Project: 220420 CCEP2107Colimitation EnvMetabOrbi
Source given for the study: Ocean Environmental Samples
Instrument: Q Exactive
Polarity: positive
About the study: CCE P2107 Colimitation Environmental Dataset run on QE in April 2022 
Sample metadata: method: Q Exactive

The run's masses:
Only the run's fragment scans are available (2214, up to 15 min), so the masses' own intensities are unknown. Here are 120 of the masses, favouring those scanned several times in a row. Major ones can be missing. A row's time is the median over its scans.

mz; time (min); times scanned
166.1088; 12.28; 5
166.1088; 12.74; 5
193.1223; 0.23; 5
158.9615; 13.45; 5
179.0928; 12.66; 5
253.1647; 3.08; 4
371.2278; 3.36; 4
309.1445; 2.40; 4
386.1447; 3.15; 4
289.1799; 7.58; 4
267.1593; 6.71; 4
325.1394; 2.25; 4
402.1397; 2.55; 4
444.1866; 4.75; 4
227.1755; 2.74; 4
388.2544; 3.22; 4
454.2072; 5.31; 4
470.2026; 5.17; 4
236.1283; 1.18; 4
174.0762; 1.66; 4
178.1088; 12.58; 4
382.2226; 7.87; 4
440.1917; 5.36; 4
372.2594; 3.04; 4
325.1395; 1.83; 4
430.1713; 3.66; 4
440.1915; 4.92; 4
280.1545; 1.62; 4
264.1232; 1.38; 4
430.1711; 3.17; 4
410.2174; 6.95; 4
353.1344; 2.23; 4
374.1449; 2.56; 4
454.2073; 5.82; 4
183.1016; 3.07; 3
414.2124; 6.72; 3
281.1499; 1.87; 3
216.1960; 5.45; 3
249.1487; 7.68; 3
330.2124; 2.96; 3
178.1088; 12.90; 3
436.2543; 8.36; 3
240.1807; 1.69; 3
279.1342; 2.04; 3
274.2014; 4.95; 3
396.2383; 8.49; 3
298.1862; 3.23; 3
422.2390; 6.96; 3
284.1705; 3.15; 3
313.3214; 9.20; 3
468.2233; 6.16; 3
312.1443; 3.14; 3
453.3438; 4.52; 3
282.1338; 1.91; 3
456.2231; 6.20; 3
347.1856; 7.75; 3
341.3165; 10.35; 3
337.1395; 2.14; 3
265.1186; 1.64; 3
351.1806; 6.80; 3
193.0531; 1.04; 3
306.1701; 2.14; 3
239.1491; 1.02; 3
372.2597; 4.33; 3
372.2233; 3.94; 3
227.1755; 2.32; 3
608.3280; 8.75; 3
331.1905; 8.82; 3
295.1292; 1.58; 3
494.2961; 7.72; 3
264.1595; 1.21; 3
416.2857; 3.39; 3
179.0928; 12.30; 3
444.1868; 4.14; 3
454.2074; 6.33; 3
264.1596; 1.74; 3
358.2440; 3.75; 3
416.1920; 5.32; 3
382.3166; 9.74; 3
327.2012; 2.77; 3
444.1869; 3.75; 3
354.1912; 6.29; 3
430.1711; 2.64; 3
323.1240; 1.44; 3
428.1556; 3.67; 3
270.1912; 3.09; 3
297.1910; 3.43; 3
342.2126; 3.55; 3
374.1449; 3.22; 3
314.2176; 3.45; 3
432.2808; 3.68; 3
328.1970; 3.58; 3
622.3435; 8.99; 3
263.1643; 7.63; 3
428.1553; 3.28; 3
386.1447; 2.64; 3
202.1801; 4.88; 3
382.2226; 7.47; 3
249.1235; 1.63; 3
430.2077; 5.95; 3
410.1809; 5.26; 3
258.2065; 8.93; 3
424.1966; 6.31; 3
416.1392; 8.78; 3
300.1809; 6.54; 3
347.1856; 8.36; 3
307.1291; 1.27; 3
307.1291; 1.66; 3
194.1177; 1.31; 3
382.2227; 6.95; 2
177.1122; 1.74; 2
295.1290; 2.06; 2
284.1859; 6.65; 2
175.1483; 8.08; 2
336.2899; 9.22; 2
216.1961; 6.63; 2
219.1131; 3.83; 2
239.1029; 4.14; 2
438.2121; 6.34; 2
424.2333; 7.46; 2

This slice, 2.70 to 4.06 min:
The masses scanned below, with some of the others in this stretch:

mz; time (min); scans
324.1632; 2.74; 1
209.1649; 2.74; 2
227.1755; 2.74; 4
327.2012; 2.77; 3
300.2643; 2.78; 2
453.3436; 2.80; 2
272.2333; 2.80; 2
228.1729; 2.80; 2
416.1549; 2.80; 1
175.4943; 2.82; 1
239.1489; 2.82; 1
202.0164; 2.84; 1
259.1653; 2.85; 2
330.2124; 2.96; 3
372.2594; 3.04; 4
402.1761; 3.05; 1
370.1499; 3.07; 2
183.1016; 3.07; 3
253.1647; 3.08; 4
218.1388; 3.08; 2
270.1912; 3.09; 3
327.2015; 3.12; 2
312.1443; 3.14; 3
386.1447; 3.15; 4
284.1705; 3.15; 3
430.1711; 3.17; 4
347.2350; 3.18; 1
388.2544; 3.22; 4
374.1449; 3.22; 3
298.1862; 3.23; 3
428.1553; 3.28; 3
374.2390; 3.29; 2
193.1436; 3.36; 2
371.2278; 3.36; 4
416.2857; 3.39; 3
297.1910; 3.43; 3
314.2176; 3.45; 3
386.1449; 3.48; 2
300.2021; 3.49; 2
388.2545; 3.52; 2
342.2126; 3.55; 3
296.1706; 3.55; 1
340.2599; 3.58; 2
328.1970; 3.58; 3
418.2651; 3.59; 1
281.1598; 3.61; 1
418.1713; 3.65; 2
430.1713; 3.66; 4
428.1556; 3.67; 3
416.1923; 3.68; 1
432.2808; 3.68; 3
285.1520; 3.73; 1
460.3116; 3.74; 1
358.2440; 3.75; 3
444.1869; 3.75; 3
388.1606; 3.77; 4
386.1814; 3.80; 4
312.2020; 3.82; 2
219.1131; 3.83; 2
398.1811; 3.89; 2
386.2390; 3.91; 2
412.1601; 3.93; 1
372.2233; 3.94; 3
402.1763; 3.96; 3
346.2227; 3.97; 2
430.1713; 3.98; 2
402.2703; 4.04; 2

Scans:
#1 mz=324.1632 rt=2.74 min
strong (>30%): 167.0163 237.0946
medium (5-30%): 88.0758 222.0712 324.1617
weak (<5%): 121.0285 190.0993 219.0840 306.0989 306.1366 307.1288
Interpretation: Best ion formula, uncertain: C17H26NO3S+.
Peak formulas, by exact mass:
  88.0758: C4H10NO+
  167.0163: C8H7O2S+
  222.0712: C12H14O2S+•
  237.0946: C13H17O2S+
  324.1617: C17H26NO3S+ precursor
Ranked candidates for C17H25NO3S [M+H]+:
  0.14 CS(=O)c1ccc(C(=O)CCC(C)(C)N2CCOCC2)cc1 (in silico)
  0.86 other

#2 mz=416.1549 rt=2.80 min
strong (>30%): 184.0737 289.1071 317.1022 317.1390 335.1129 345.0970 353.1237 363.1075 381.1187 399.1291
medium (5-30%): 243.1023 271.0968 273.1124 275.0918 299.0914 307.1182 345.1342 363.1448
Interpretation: Precursor loses NH3 to 399.1291, H2O + NH3 to 381.1187. Formula candidates: C18H26NO10+ 0.83. Assuming C18H26NO10+: assigned product ions: 399.1291 C18H23O10+, 381.1187 C18H21O9+, 363.1075 C18H19O8+, 353.1237 C17H21O8+, 345.0970 C18H17O7+, 335.1129 C17H19O7+, 317.1022 C17H17O6+, 307.1182 C16H19O6+, 299.0914 C17H15O5+, 289.1071 C16H17O5+, 275.0918 C15H15O5+, 273.1124 C16H17O4+, 271.0968 C16H15O4+, 243.1023 C15H15O3+.

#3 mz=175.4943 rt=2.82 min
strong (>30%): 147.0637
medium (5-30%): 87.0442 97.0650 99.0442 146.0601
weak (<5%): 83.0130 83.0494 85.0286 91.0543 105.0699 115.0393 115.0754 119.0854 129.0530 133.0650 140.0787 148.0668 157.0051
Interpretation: Likely siloxane background ion.

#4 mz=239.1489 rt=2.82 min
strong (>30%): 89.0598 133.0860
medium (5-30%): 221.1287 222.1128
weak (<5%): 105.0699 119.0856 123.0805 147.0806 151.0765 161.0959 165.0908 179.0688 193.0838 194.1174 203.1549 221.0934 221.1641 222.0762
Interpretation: [M+H]+ of C10H22O6; a weak lead is pentaethylene glycol, OCCOCCOCCOCCOCCO or something close to it.
Peak formulas, by exact mass:
  89.0598: C4H9O2+
  133.0860: C6H13O3+
Ranked candidates for C10H22O6 [M+H]+:
  0.43 pentaethylene glycol, OCCOCCOCCOCCOCCO
  0.57 other

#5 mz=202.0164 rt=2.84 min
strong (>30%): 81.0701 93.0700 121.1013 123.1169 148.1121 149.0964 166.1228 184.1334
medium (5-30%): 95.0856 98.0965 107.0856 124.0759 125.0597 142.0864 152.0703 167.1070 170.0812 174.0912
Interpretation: No annotation.

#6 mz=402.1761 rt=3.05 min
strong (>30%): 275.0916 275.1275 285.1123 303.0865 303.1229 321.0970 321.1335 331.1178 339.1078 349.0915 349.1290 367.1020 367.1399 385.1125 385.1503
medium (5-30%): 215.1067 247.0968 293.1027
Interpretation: Ion C18H28NO9+, likely [M+NH4]+ of C18H24O9; structure open.
Peak formulas, by exact mass:
  215.1067: C14H15O2+
  275.0916: C15H15O5+
  275.1275: C16H19O4+
  285.1123: C17H17O4+
  293.1027: C15H17O6+
  303.0865: C16H15O6+
  303.1229: C17H19O5+
  321.0970: C16H17O7+
  321.1335: C17H21O6+
  331.1178: C18H19O6+
  339.1078: C16H19O8+
  349.1290: C18H21O7+
  367.1399: C18H23O8+
  385.1503: C18H25O9+

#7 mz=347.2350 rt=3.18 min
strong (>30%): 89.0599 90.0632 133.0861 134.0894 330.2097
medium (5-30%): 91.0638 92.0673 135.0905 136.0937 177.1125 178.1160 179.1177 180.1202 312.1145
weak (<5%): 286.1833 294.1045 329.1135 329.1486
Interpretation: Precursor loses NH3 to 330.2097. Fragments with one fitting formula: 133.0861 C6H13O3+, 89.0599 C4H9O2+.

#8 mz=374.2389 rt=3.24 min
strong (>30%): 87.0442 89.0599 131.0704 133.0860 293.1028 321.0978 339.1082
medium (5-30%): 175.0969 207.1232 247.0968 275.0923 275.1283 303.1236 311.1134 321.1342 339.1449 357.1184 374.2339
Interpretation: Ion C15H36NO9+, likely [M+NH4]+ of C15H32O9; structure open. Class: Organooxygen compounds. This scan alone may not settle the call.
Peak formulas, by exact mass:
  87.0442: C4H7O2+
  89.0599: C4H9O2+
  131.0704: C6H11O3+
  133.0860: C6H13O3+
  175.0969: C8H15O4+
Ranked candidates for C15H32O9 [M+NH4]+:
  0.13 OCCOCCOCCOCCOCCOCCOCC(O)CO
  0.87 other

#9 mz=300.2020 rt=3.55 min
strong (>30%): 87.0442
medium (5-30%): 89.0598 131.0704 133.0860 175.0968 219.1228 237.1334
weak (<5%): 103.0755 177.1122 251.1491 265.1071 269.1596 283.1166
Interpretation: [M+NH4]+ of C12H26O7; best candidate, uncertain: Hexaethylene glycol, OCCOCCOCCOCCOCCOCCO.
Peak formulas, by exact mass:
  87.0442: C4H7O2+
  89.0598: C4H9O2+
  131.0704: C6H11O3+
  133.0860: C6H13O3+
  219.1228: C10H19O5+
  237.1334: C10H21O6+
  251.1491: C11H23O6+
Ranked candidates for C12H26O7 [M+NH4]+:
  0.60 Hexaethylene glycol, OCCOCCOCCOCCOCCOCCO
  0.40 other

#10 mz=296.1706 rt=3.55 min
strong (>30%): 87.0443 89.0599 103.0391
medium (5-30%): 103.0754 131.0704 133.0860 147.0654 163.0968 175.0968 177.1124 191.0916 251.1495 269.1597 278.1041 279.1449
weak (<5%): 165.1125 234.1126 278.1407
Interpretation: [M+NH4]+ of C12H22O7; best candidate, uncertain: 1,4,7,10,13,16-hexaoxacyclooctadecan-2-one, O=C1COCCOCCOCCOCCOCCO1.
Peak formulas, by exact mass:
  87.0443: C4H7O2+
  89.0599: C4H9O2+
  103.0391: C4H7O3+
  103.0754: C5H11O2+
  131.0704: C6H11O3+
  133.0860: C6H13O3+
  147.0654: C6H11O4+
  163.0968: C7H15O4+
  165.1125: C7H17O4+
  175.0968: C8H15O4+
  177.1124: C8H17O4+
  191.0916: C8H15O5+
  251.1495: C11H23O6+
  269.1597: C11H25O7+
  279.1449: C12H23O7+
Ranked candidates for C12H22O7 [M+NH4]+:
  0.66 1,4,7,10,13,16-hexaoxacyclooctadecan-2-one, O=C1COCCOCCOCCOCCOCCO1
  0.34 other

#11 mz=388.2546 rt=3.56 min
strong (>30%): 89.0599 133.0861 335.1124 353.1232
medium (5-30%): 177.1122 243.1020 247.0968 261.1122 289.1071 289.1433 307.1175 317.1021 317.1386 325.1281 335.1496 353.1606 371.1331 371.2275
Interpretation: [M+NH4]+ of C16H34O9; best candidate, uncertain: Octaethylene glycol, OCCOCCOCCOCCOCCOCCOCCOCCO. Some main peaks are unassigned, so the spectrum may be mixed.

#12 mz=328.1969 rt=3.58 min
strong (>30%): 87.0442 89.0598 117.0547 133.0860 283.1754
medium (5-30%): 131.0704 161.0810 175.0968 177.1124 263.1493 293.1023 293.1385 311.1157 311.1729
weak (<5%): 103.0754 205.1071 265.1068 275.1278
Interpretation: [M+NH4]+ of C13H26O8; a weak lead is O=COCCOCCOCCOCCOCCOCCO or something close to it.
Peak formulas, by exact mass:
  87.0442: C4H7O2+
  89.0598: C4H9O2+
  103.0754: C5H11O2+
  117.0547: C5H9O3+
  131.0704: C6H11O3+
  133.0860: C6H13O3+
  161.0810: C7H13O4+
  175.0968: C8H15O4+
  177.1124: C8H17O4+
  263.1493: C12H23O6+
  283.1754: C12H27O7+
Ranked candidates for C13H26O8 [M+NH4]+:
  0.35 O=COCCOCCOCCOCCOCCOCCO
  0.04 COC(=O)COCCOCCOCCOCCOCCO
  0.61 other

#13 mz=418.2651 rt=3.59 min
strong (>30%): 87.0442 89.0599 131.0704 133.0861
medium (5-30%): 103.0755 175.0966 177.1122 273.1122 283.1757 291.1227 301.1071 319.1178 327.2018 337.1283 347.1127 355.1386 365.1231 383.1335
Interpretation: Ion C17H40NO10+, likely [M+NH4]+ of C17H36O10; structure open.
Peak formulas, by exact mass:
  87.0442: C4H7O2+
  89.0599: C4H9O2+
  103.0755: C5H11O2+
  131.0704: C6H11O3+
  133.0861: C6H13O3+
  175.0966: C8H15O4+
  177.1122: C8H17O4+
  283.1757: C12H27O7+
  327.2018: C14H31O8+
Ranked candidates for C17H36O10 [M+NH4]+:
  0.27 COC(O)COCCOCCOCCOCCOCCOCCOCCO
  0.73 other

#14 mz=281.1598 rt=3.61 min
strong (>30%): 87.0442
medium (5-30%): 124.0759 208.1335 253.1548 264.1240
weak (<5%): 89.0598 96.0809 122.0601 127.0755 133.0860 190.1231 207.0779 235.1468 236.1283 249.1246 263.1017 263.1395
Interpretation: Best ion formula, uncertain: C12H25O7+.
Peak formulas, by exact mass:
  87.0442: C4H7O2+
  89.0598: C4H9O2+

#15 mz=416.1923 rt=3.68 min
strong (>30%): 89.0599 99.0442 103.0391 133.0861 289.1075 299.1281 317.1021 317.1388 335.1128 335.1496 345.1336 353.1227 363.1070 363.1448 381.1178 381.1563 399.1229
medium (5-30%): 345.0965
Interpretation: Ion C19H30NO9+, likely [M+NH4]+ of C19H26O9; structure open.
Peak formulas, by exact mass:
  89.0599: C4H9O2+
  99.0442: C5H7O2+
  103.0391: C4H7O3+
  133.0861: C6H13O3+
  289.1075: C16H17O5+
  299.1281: C18H19O4+
  317.1021: C17H17O6+
  317.1388: C18H21O5+
  335.1128: C17H19O7+
  335.1496: C18H23O6+
  345.1336: C19H21O6+
  353.1227: C17H21O8+
  363.1448: C19H23O7+

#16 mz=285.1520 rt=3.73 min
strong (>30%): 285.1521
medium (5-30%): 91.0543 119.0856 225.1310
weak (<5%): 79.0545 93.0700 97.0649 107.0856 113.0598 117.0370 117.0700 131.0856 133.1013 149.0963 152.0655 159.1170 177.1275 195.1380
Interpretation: Best ion formula, uncertain: C15H25O3S+.
Peak formulas, by exact mass:
  79.0545: C6H7+
  91.0543: C7H7+
  93.0700: C7H9+
  97.0649: C6H9O+
  107.0856: C8H11+
  113.0598: C6H9O2+
  117.0370: C5H9OS+
  117.0700: C9H9+
  119.0856: C9H11+
  131.0856: C10H11+
  133.1013: C10H13+
  149.0963: C10H13O+
  152.0655: C9H12S+•
  159.1170: C12H15+
  177.1275: C12H17O+
  195.1380: C12H19O2+
  225.1310: C13H21OS+
  285.1521: C15H25O3S+ precursor

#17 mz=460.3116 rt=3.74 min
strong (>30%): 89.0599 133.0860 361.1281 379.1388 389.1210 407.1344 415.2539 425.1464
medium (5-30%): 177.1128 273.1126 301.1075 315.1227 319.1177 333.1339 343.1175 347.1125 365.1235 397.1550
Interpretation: Best ion formula, uncertain: C20H46NO10+. This scan alone may not settle the call. Some main peaks are unassigned, so the spectrum may be mixed.

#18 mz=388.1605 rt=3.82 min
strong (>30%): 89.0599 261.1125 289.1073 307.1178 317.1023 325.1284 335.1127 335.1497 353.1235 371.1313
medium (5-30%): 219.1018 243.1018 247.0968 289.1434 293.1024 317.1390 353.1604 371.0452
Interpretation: Ion C17H26NO9+, likely [M+NH4]+ of C17H22O9; structure open. Class: Prenol lipids.
Peak formulas, by exact mass:
  89.0599: C4H9O2+
  219.1018: C13H15O3+
  243.1018: C15H15O3+
  247.0968: C14H15O4+
  261.1125: C15H17O4+
  289.1073: C16H17O5+
  293.1024: C15H17O6+
  307.1178: C16H19O6+
  317.1023: C17H17O6+
  325.1284: C16H21O7+
  335.1127: C17H19O7+
  353.1235: C17H21O8+

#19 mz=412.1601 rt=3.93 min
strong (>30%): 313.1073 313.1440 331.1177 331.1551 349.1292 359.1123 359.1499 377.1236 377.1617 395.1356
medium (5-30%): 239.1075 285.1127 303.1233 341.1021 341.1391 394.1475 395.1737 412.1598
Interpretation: Ion C19H26NO9+, likely [M+NH4]+ of C19H22O9; structure open.
Peak formulas, by exact mass:
  239.1075: C16H15O2+
  285.1127: C17H17O4+
  303.1233: C17H19O5+
  313.1073: C18H17O5+
  331.1177: C18H19O6+
  341.1021: C19H17O6+
  349.1292: C18H21O7+
  359.1123: C19H19O7+
  377.1236: C19H21O8+
  412.1598: C19H26NO9+ precursor

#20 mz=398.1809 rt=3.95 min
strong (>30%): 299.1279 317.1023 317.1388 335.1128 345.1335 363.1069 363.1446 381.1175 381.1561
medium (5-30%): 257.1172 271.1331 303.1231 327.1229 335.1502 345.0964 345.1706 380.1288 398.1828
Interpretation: Ion C19H28NO8+, likely [M+NH4]+ of C19H24O8; structure open.
Peak formulas, by exact mass:
  257.1172: C16H17O3+
  271.1331: C17H19O3+
  299.1279: C18H19O4+
  303.1231: C17H19O5+
  317.1023: C17H17O6+
  317.1388: C18H21O5+
  327.1229: C19H19O5+
  335.1128: C17H19O7+
  335.1502: C18H23O6+
  345.1335: C19H21O6+
  363.1446: C19H23O7+
  398.1828: C19H28NO8+ precursor

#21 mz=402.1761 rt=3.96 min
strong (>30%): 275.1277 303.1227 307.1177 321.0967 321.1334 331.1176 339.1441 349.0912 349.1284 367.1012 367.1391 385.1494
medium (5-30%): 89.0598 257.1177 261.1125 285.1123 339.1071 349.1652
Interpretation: Ion C18H28NO9+, likely [M+NH4]+ of C18H24O9; structure open.
Peak formulas, by exact mass:
  89.0598: C4H9O2+
  257.1177: C16H17O3+
  261.1125: C15H17O4+
  275.1277: C16H19O4+
  285.1123: C17H17O4+
  303.1227: C17H19O5+
  307.1177: C16H19O6+
  321.0967: C16H17O7+
  321.1334: C17H21O6+
  331.1176: C18H19O6+
  339.1071: C16H19O8+
  339.1441: C17H23O7+
  349.1284: C18H21O7+
  367.1391: C18H23O8+
  385.1494: C18H25O9+

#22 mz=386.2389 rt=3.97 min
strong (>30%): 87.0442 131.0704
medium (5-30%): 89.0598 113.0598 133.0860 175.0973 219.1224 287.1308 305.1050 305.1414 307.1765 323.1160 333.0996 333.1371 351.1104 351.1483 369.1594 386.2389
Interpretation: Ion C16H36NO9+, likely [M+NH4]+ of C16H32O9; structure open.
Peak formulas, by exact mass:
  87.0442: C4H7O2+
  89.0598: C4H9O2+
  113.0598: C6H9O2+
  131.0704: C6H11O3+
  133.0860: C6H13O3+
  175.0973: C8H15O4+
  386.2389: C16H36NO9+ precursor

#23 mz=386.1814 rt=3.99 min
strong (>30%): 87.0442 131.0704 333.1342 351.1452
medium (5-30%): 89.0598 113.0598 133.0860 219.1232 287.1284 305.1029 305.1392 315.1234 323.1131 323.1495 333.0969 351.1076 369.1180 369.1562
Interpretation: Ion C18H28NO8+, likely [M+NH4]+ of C18H24O8; structure open.
Peak formulas, by exact mass:
  87.0442: C4H7O2+
  89.0598: C4H9O2+
  113.0598: C6H9O2+
  131.0704: C6H11O3+
  133.0860: C6H13O3+
  219.1232: C10H19O5+
  287.1284: C17H19O4+
  305.1029: C16H17O6+
  305.1392: C17H21O5+
  315.1234: C18H19O5+
  323.1131: C16H19O7+
  323.1495: C17H23O6+
  333.1342: C18H21O6+
  351.1452: C18H23O7+

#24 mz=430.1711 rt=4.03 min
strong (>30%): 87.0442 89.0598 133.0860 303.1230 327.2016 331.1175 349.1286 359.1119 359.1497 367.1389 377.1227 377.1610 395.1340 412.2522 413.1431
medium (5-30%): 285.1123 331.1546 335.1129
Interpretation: Ion C19H28NO10+, likely [M+NH4]+ of C19H24O10; structure open.
Peak formulas, by exact mass:
  87.0442: C4H7O2+
  89.0598: C4H9O2+
  133.0860: C6H13O3+
  285.1123: C17H17O4+
  303.1230: C17H19O5+
  331.1175: C18H19O6+
  335.1129: C17H19O7+
  349.1286: C18H21O7+
  359.1119: C19H19O7+
  367.1389: C18H23O8+
  377.1227: C19H21O8+
  395.1340: C19H23O9+

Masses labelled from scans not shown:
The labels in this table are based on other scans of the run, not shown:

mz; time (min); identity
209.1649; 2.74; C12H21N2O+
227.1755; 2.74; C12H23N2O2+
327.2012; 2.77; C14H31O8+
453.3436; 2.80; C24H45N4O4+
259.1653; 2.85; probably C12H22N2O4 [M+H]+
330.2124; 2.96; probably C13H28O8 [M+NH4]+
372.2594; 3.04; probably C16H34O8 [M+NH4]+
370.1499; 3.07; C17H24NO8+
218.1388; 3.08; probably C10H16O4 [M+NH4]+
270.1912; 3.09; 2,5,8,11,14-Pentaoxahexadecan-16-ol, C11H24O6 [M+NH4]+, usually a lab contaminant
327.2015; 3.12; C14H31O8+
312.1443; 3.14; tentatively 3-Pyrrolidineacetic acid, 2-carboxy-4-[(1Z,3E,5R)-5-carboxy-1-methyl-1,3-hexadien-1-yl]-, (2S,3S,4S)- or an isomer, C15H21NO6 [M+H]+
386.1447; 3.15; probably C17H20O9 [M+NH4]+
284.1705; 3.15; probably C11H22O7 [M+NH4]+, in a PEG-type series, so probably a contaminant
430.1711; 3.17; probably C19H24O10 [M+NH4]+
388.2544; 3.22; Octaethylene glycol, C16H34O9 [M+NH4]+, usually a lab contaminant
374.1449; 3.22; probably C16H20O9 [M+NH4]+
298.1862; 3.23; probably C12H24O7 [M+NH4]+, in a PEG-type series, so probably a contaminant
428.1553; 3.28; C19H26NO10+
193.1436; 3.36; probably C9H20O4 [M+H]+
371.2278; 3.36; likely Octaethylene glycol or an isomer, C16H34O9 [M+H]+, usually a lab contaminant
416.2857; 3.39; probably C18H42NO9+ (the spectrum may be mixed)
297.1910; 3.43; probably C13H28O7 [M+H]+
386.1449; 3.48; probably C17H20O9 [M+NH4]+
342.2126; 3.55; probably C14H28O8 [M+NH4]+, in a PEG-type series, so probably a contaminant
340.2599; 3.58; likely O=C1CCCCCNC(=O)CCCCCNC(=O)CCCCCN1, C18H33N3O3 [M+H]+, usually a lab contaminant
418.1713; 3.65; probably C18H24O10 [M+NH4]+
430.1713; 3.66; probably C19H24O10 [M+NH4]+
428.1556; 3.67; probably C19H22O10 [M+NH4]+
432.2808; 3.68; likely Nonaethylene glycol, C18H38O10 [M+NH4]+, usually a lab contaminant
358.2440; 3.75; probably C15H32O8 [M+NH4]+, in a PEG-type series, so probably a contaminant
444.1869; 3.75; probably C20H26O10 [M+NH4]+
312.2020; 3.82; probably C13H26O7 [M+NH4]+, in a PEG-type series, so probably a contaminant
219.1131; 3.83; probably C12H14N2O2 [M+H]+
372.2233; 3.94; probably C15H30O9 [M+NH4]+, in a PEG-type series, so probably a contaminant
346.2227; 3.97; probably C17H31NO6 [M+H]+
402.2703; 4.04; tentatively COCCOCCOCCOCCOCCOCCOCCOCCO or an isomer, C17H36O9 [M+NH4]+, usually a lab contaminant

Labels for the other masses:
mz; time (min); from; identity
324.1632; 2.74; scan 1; tentatively C17H26NO3S+
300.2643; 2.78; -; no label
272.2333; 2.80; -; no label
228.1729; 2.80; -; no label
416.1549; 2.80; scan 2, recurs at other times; no label (perhaps background, or a peak's tail)
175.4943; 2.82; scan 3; probably a siloxane background ion
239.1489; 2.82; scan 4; tentatively pentaethylene glycol or an isomer, C10H22O6 [M+H]+, usually a lab contaminant
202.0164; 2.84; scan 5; no label
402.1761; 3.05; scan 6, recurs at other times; probably C18H24O9 [M+NH4]+ (perhaps background, or a peak's tail)
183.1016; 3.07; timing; probably [M+H-H2O]+ of the molecule that gives 218.1388 (C10H16O4)
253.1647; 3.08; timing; probably [M+H]+ of the molecule that gives 270.1912 (2,5,8,11,14-Pentaoxahexadecan-16-ol), usually a lab contaminant
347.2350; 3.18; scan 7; no label
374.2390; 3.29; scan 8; probably C15H32O9 [M+NH4]+
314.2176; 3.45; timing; probably [M+NH4]+ of the molecule that gives 297.1910 (C13H28O7)
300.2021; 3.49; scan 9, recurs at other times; tentatively Hexaethylene glycol, C12H26O7 [M+NH4]+, usually a lab contaminant (perhaps background, or a peak's tail)
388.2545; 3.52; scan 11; tentatively Octaethylene glycol, C16H34O9 [M+NH4]+ (the spectrum may be mixed), usually a lab contaminant
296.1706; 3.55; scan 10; tentatively 1,4,7,10,13,16-hexaoxacyclooctadecan-2-one, C12H22O7 [M+NH4]+, usually a lab contaminant
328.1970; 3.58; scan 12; tentatively O=COCCOCCOCCOCCOCCOCCO or an isomer, C13H26O8 [M+NH4]+, usually a lab contaminant
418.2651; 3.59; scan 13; probably C17H36O10 [M+NH4]+
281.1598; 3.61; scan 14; tentatively C12H25O7+
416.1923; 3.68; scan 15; probably C19H26O9 [M+NH4]+
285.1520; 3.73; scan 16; tentatively C15H25O3S+
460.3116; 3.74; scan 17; tentatively C20H46NO10+ (the spectrum may be mixed)
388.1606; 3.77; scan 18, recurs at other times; probably C17H22O9 [M+NH4]+ (perhaps background, or a peak's tail)
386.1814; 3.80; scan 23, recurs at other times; probably C18H24O8 [M+NH4]+ (perhaps background, or a peak's tail)
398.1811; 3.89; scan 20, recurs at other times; probably C19H24O8 [M+NH4]+ (perhaps background, or a peak's tail)
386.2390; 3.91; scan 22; probably C16H32O9 [M+NH4]+, in a PEG-type series, so probably a contaminant
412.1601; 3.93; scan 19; probably C19H22O9 [M+NH4]+
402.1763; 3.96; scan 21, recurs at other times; probably C18H24O9 [M+NH4]+ (perhaps background, or a peak's tail)
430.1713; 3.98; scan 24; probably C19H24O10 [M+NH4]+

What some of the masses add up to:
- At 3.08 min, 2 masses probably come from one molecule, C10H16O4: 218.1388 [M+NH4]+ and 183.1016 [M+H-H2O]+.
- At 3.09 min, 2 masses probably come from one molecule, 2,5,8,11,14-Pentaoxahexadecan-16-ol (C11H24O6), usually a lab contaminant: 270.1912 [M+NH4]+ and 253.1647 [M+H]+.
- At 3.43 min, 2 masses probably come from one molecule, C13H28O7: 297.1910 [M+H]+ and 314.2176 [M+NH4]+.